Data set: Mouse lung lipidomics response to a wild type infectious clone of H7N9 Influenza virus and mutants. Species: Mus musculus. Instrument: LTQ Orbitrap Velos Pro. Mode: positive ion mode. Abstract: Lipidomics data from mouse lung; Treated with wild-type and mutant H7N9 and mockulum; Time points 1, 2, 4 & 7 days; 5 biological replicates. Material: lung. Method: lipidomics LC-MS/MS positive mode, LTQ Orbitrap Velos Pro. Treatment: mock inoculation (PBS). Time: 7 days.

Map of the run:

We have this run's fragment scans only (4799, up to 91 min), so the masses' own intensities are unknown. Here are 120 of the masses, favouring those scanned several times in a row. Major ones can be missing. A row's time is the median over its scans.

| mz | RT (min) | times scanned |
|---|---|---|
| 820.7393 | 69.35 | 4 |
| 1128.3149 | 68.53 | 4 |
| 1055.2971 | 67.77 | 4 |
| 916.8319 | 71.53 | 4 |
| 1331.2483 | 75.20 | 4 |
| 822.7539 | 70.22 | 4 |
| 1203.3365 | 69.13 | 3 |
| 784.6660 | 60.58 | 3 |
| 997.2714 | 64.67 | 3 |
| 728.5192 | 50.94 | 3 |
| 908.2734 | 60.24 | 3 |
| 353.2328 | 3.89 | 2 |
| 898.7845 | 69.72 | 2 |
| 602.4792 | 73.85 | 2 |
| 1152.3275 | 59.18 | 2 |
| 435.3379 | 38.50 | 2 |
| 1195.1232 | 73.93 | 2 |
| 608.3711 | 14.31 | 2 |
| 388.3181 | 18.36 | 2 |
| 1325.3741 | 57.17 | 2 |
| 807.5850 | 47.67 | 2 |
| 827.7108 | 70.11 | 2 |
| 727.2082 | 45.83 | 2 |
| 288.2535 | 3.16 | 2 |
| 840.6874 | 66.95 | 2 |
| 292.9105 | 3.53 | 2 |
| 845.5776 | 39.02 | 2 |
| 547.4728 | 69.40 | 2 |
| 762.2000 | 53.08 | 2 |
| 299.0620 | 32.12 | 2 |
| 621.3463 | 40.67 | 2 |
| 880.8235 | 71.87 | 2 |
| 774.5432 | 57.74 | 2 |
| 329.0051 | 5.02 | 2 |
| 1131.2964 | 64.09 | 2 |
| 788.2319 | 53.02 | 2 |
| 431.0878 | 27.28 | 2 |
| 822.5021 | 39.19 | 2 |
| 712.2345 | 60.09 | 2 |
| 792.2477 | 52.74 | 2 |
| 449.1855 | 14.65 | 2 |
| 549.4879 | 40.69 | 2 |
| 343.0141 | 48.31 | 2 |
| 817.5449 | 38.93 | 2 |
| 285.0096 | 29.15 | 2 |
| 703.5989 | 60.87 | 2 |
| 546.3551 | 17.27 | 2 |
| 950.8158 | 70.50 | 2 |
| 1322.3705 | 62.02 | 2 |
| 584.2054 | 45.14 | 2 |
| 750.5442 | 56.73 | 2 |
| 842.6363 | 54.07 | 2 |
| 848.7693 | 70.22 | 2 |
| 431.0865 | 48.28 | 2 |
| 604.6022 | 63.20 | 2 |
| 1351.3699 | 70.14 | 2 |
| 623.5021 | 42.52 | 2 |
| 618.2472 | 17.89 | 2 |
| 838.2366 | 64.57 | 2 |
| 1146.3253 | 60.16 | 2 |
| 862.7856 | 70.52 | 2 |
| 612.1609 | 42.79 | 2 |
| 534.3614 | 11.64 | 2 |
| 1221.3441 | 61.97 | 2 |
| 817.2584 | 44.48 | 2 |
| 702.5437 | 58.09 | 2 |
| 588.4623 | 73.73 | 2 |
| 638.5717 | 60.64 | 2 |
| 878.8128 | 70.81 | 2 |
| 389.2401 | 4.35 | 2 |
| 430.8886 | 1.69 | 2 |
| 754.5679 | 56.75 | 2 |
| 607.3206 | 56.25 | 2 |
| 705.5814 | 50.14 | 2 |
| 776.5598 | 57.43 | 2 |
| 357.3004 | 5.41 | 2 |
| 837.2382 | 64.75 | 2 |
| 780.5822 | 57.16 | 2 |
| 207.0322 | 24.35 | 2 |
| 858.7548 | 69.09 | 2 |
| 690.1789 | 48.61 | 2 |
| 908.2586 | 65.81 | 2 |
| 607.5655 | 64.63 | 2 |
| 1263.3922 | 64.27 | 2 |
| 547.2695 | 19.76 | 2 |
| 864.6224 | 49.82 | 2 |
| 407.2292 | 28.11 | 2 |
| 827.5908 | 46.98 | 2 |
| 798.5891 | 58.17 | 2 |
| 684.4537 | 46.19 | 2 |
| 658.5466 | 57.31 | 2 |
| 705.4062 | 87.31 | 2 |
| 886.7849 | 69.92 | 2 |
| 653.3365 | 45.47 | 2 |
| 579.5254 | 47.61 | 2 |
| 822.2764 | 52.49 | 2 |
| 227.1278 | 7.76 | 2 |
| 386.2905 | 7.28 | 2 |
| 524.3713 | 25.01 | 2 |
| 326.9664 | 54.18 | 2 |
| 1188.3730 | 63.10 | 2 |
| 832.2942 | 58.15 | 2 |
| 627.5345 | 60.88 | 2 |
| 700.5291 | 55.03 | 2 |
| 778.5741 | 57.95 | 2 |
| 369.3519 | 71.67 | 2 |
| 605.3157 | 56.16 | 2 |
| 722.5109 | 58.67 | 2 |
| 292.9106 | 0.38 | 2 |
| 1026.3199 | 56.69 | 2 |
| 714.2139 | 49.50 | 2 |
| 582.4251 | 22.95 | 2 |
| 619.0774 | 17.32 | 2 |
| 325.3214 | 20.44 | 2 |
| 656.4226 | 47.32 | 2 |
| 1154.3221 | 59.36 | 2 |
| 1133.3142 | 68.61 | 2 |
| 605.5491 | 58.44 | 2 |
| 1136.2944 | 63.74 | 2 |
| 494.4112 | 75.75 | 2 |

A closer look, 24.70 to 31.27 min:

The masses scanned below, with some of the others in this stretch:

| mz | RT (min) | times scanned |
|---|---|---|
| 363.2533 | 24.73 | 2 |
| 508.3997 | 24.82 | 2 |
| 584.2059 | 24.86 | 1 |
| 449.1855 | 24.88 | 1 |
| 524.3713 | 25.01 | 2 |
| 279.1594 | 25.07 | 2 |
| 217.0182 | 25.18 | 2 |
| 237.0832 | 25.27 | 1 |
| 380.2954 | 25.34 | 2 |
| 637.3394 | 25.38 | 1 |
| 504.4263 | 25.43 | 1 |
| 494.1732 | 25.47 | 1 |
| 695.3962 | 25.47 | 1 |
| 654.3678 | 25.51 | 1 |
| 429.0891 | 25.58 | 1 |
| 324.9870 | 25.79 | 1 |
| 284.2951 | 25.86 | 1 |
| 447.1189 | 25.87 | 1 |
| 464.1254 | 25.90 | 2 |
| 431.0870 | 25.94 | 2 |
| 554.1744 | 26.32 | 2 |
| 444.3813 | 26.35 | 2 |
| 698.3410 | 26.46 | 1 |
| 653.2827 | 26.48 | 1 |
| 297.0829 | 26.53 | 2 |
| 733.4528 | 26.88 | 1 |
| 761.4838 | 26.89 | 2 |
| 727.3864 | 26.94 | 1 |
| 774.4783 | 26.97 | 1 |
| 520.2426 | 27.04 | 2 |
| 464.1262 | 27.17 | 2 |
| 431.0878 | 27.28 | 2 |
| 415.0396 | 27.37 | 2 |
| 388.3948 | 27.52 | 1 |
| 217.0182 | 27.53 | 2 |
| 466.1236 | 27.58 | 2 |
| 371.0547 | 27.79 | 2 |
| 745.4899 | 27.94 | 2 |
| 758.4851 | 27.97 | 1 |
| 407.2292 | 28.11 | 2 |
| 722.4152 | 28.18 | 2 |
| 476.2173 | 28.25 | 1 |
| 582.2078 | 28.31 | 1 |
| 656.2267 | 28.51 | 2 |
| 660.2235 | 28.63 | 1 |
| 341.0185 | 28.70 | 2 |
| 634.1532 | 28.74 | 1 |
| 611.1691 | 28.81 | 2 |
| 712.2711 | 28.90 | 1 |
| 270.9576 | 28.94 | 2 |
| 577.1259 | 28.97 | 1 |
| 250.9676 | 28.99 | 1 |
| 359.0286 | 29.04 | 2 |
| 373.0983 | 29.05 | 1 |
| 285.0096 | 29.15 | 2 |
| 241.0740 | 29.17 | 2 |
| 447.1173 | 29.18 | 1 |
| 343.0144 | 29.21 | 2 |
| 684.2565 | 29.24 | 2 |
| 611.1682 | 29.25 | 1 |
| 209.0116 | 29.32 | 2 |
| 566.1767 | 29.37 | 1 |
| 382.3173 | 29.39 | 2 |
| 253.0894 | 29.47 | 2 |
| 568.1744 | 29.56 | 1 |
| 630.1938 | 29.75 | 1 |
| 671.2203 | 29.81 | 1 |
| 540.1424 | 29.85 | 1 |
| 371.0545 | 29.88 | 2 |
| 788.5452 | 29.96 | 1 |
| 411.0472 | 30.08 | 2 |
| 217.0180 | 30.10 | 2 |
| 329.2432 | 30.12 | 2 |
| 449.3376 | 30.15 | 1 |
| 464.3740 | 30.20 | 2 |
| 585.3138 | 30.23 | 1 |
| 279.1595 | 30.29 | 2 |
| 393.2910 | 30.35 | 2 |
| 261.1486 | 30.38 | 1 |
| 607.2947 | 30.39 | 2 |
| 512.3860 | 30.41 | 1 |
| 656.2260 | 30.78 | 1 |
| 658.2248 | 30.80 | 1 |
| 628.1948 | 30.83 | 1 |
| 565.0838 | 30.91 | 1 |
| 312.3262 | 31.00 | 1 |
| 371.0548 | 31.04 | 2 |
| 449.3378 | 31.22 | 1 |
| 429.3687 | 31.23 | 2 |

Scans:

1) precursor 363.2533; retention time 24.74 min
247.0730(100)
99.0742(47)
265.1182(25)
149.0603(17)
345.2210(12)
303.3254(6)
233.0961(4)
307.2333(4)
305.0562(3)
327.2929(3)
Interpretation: Composition C22H35O4+; not identified further. This scan alone may not settle the call. Much of the strong signal is not assigned to this ion.

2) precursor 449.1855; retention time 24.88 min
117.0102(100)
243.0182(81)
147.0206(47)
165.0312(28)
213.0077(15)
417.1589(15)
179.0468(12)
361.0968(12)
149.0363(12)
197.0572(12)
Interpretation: Tentative composition C20H35O7P2+. (p = 0.58).
Peak assignments:
- 147.0206 C5H8O3P+
- 149.0363 C5H10O3P+
- 165.0312 C5H10O4P+
- 179.0468 C6H12O4P+
- 213.0077 C5H11O5P2+
- 243.0182 C6H13O6P2+
- 361.0968 C15H23O6P2+ (C5H12O lost)
- 417.1589 C19H31O6P2+ (CH4O lost)

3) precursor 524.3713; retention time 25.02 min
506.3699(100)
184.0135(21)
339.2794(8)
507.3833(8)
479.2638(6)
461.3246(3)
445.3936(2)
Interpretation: Composition C26H55NO7P+; not identified further. This scan alone may not settle the call. Much of the strong signal is not assigned to this ion.

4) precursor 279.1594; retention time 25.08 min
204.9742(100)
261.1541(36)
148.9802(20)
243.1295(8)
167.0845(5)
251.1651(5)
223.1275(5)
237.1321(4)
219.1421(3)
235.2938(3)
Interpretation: Composition C16H23O4+; not identified further. This scan alone may not settle the call. Much of the strong signal is not assigned to this ion.

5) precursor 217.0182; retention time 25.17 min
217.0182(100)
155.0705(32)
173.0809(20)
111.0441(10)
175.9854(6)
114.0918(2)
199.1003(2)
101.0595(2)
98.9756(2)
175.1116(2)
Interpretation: Fragments with one fitting formula: 111.0441 C6H7O2+.

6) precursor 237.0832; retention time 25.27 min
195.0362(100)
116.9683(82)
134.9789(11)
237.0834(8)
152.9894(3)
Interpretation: Reads as inorganic or metal-containing ion. (p = 0.93)

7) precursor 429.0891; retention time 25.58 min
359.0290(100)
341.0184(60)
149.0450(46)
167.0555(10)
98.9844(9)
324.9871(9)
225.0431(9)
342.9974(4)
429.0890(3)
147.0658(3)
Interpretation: Reads as siloxane background ion. (p = 0.95)

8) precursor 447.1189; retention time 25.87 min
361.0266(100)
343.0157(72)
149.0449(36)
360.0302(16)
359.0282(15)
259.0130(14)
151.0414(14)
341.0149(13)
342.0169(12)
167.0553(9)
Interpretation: Fragments with one fitting formula: 149.0449 C5H9O5+.

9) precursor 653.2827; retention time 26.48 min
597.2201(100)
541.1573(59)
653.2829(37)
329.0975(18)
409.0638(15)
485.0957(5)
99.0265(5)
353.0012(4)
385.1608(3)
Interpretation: Mass differences fit C4H8 to 597.2201. Formula candidates: C36H42N2NaO8+, score 0.21.

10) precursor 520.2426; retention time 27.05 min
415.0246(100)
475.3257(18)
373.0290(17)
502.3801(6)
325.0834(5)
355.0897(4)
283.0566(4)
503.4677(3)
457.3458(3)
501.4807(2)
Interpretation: Reads as siloxane background ion. This scan alone may not settle the call. (p = 0.93)

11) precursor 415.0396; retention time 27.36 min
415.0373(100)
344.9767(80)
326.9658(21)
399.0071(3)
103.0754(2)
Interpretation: Reads as inorganic or metal-containing ion. (p = 0.80)

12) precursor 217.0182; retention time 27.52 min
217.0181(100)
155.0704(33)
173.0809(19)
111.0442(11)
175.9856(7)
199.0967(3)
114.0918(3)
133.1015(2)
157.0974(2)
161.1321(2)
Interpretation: Fragments with one fitting formula: 111.0442 C6H7O2+.

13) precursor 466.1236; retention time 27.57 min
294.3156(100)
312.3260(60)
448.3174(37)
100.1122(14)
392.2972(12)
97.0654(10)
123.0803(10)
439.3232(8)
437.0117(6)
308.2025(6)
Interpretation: Fragments with one fitting formula: 100.1122 C6H14N+, 97.0654 C6H9O+.

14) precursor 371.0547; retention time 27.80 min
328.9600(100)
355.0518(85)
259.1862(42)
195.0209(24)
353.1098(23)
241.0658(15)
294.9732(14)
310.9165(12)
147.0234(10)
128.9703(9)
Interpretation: Reads as metal adduct ion. This scan alone may not settle the call. (p = 0.76)

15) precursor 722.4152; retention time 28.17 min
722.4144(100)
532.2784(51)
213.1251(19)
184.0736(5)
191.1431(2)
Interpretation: C42H57N3NaO6+; most likely C42H57N3O6 as [M+Na]+. No structure assigned. (p = 0.89). Class: Benzene and substituted derivatives.
Peak assignments:
- 213.1251 C13H18NaO+
- 532.2784 C29H39N3NaO5+
- 722.4144 C42H57N3NaO6+ (precursor)

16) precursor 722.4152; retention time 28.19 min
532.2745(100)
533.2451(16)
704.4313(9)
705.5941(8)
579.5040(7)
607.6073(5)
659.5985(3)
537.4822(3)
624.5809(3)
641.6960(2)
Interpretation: Tentative composition C42H57N3NaO6+. This scan alone may not settle the call.

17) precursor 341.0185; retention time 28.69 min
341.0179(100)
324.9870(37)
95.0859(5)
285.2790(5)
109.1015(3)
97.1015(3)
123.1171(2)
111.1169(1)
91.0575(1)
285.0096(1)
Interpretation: Formula candidates: C10H15O9P2+, score 0.55; C12H15KO7P+, score 0.17. If right, neutral C10H14O9P2, [M+H]+. If C10H15O9P2+: assigned ions: 324.9870 C9H11O9P2+, 123.1171 C9H15+, 109.1015 C8H13+, 97.1015 C7H13+, 95.0859 C7H11+.

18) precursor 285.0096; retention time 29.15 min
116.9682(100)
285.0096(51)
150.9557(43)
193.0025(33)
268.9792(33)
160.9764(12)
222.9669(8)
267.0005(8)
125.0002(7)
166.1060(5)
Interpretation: Reads as inorganic or metal-containing ion. (p = 0.80)

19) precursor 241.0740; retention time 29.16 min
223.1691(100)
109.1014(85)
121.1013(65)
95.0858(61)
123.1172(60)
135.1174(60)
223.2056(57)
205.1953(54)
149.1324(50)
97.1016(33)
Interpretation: Fragments with one fitting formula: 121.1013 C9H13+, 109.1014 C8H13+, 97.1016 C7H13+, 95.0858 C7H11+.

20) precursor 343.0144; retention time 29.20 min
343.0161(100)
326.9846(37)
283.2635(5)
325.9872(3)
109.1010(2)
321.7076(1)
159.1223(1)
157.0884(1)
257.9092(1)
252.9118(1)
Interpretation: Reads as inorganic or metal-containing ion. (p = 0.80)

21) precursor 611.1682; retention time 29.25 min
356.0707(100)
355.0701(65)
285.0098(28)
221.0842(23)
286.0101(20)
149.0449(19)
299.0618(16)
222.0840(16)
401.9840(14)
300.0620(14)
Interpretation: Reads as siloxane background ion. (p = 0.95)

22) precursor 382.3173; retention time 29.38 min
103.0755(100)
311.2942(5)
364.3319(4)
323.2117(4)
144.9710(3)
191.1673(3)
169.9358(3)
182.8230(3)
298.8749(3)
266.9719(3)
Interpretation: Fragments with one fitting formula: 103.0755 C5H11O2+.

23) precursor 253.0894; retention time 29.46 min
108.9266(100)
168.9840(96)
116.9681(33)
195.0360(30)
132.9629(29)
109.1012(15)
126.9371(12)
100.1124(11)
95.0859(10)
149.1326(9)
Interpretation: Fragments with one fitting formula: 149.1326 C11H17+, 109.1012 C8H13+, 95.0859 C7H11+.

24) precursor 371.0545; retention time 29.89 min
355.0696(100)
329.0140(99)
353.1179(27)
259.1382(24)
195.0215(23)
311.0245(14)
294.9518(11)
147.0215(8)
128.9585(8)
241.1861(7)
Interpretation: Reads as metal adduct ion. This scan alone may not settle the call. (p = 0.76)

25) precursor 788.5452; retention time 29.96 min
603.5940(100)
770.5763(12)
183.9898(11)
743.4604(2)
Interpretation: Tentative composition C42H79NO10P+. This scan alone may not settle the call. (p = 0.63)

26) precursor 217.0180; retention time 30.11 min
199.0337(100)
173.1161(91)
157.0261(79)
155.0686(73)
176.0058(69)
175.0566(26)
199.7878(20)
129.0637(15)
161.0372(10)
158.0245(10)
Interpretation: No annotation.

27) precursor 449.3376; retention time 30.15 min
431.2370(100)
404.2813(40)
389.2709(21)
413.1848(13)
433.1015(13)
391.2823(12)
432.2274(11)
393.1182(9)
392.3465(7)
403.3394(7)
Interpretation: Tentative composition C26H45N2O4+. Much of the strong signal is not assigned to this ion.

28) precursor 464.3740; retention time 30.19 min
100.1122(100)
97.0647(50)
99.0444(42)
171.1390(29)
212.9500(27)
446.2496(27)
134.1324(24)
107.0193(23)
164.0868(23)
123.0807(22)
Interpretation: Tentative composition C28H50NO4+. (p = 0.80).
Peak assignments:
- 97.0647 C6H9O+
- 99.0444 C5H7O2+
- 100.1122 C6H14N+
- 123.0807 C8H11O+
- 171.1390 C10H19O2+

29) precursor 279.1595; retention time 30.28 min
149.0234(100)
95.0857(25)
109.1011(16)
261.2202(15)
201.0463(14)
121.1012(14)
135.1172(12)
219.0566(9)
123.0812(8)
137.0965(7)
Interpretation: C16H23O4+; most likely C16H22O4 as [M+H]+. No structure assigned. (p = 0.95). Class: Benzene and substituted derivatives.
Possible structures for C16H22O4 [M+H]+ (probability):
- Dibutyl phthalate, CCCCOC(=O)c1ccccc1C(=O)OCCCC: 0.20
- Diisobutyl phthalate, CC(C)COC(=O)c1ccccc1C(=O)OCC(C)C: 0.11
- MEHP, CCCCC(CC)COC(=O)c1ccccc1C(=O)O: 0.06
- Octyl hydrogen phthalate, CCCCCCCCOC(=O)c1ccccc1C(=O)O: 0.04
- other: 0.59
Peak assignments:
- 95.0857 C7H11+
- 109.1011 C8H13+
- 121.1012 C9H13+
- 123.0812 C8H11O+
- 135.1172 C10H15+
- 137.0965 C9H13O+
- 149.0234 C8H5O3+

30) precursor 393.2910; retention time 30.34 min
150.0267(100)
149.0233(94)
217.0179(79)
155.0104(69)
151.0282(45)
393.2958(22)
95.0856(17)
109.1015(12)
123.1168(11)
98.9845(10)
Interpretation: Fragments with one fitting formula: 123.1168 C9H15+, 109.1015 C8H13+, 95.0856 C7H11+.

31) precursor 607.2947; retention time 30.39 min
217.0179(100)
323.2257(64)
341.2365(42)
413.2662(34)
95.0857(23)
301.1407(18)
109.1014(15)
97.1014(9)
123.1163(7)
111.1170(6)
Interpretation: Fragments with one fitting formula: 123.1163 C9H15+, 111.1170 C8H15+, 109.1014 C8H13+, 97.1014 C7H13+, 95.0857 C7H11+.

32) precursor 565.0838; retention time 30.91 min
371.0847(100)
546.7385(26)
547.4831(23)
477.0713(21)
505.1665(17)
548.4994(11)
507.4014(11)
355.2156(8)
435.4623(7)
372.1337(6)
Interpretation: Tentative composition C16H27N2O16P2+. This scan alone may not settle the call.

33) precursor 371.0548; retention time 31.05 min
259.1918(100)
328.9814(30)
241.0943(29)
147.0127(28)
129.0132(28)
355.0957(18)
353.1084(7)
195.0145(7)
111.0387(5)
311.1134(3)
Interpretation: Reads as metal adduct ion. This scan alone may not settle the call. (p = 0.75)

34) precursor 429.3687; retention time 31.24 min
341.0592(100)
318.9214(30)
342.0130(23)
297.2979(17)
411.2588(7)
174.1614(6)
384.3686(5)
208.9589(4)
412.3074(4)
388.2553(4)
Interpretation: Reads as siloxane background ion. This scan alone may not settle the call. (p = 0.93)

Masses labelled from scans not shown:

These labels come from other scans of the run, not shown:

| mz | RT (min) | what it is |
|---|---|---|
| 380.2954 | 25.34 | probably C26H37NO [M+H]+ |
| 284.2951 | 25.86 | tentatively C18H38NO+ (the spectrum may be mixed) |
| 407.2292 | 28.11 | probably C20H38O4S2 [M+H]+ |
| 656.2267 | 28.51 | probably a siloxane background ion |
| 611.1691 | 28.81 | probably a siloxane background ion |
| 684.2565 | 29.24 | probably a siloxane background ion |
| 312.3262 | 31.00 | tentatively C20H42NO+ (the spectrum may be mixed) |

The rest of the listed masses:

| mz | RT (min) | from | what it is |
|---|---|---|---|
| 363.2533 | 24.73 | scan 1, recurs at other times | probably C22H35O4+ (the spectrum may be mixed) (perhaps background, or a peak's tail) |
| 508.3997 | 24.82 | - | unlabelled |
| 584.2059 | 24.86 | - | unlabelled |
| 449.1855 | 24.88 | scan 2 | tentatively C20H35O7P2+ |
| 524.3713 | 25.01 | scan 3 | probably C26H55NO7P+ (the spectrum may be mixed) |
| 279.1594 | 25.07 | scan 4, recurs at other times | probably C16H23O4+ (the spectrum may be mixed) (perhaps background, or a peak's tail) |
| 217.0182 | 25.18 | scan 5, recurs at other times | unlabelled (perhaps background, or a peak's tail) |
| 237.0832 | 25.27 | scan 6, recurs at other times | probably an inorganic or metal-containing ion (perhaps background, or a peak's tail) |
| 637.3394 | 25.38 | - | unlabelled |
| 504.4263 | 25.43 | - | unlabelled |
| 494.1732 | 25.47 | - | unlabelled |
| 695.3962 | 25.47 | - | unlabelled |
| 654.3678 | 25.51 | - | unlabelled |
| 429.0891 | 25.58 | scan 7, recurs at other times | probably a siloxane background ion (perhaps background, or a peak's tail) |
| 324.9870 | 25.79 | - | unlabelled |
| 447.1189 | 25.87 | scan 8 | unlabelled |
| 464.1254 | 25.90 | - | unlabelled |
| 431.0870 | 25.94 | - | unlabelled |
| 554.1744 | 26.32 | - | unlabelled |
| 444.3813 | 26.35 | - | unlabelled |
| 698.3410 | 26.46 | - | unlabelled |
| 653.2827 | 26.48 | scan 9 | unlabelled |
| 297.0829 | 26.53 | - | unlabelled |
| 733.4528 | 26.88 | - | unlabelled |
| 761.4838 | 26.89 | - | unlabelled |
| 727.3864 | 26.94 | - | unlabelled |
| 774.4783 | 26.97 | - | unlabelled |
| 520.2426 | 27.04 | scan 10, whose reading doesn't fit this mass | unlabelled |
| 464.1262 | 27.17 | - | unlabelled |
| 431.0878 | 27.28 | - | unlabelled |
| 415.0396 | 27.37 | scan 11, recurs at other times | probably an inorganic or metal-containing ion (perhaps background, or a peak's tail) |
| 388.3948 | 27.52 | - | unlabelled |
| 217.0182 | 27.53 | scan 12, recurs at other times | unlabelled (perhaps background, or a peak's tail) |
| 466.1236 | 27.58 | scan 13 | unlabelled |
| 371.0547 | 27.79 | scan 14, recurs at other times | probably a metal adduct ion (perhaps background, or a peak's tail) |
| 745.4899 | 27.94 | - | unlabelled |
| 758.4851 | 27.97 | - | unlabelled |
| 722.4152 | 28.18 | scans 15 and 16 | probably C42H57N3O6 [M+Na]+ |
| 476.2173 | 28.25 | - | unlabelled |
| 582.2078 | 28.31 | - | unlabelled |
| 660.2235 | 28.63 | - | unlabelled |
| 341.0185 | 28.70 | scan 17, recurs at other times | unlabelled (perhaps background, or a peak's tail) |
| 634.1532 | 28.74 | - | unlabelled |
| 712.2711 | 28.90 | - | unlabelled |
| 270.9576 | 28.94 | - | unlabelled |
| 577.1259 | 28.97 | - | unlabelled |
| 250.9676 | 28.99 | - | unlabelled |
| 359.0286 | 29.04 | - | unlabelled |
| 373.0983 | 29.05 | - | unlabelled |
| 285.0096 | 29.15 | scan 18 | probably an inorganic or metal-containing ion |
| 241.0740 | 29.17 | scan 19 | unlabelled |
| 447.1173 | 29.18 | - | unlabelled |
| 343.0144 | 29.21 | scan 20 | probably an inorganic or metal-containing ion |
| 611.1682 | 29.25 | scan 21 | probably a siloxane background ion |
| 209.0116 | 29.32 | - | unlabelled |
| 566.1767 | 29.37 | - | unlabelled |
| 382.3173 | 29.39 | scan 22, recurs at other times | unlabelled (perhaps background, or a peak's tail) |
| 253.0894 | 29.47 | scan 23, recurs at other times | unlabelled (perhaps background, or a peak's tail) |
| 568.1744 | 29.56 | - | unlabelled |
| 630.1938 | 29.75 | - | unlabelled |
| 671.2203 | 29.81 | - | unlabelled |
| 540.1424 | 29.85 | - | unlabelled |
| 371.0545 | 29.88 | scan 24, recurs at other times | probably a metal adduct ion (perhaps background, or a peak's tail) |
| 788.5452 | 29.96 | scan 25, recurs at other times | tentatively C42H79NO10P+ (perhaps background, or a peak's tail) |
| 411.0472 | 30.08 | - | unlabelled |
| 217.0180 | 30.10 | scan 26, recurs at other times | unlabelled (perhaps background, or a peak's tail) |
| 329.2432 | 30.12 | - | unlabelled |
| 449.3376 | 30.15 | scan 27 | tentatively C26H45N2O4+ (the spectrum may be mixed) |
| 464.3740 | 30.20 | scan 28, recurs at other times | tentatively C28H50NO4+ (perhaps background, or a peak's tail) |
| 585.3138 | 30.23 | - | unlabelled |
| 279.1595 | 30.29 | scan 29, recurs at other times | probably C16H22O4 [M+H]+ (perhaps background, or a peak's tail) |
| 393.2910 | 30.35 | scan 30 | unlabelled |
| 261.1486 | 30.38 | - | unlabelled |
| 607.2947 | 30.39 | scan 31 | unlabelled |
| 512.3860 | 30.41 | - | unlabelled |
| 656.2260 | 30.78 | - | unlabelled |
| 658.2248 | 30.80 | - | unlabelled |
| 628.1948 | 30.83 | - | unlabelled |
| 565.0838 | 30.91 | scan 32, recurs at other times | tentatively C16H27N2O16P2+ (perhaps background, or a peak's tail) |
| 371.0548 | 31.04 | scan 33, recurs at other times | probably a metal adduct ion (perhaps background, or a peak's tail) |
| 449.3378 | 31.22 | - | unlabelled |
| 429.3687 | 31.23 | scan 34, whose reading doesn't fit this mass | unlabelled |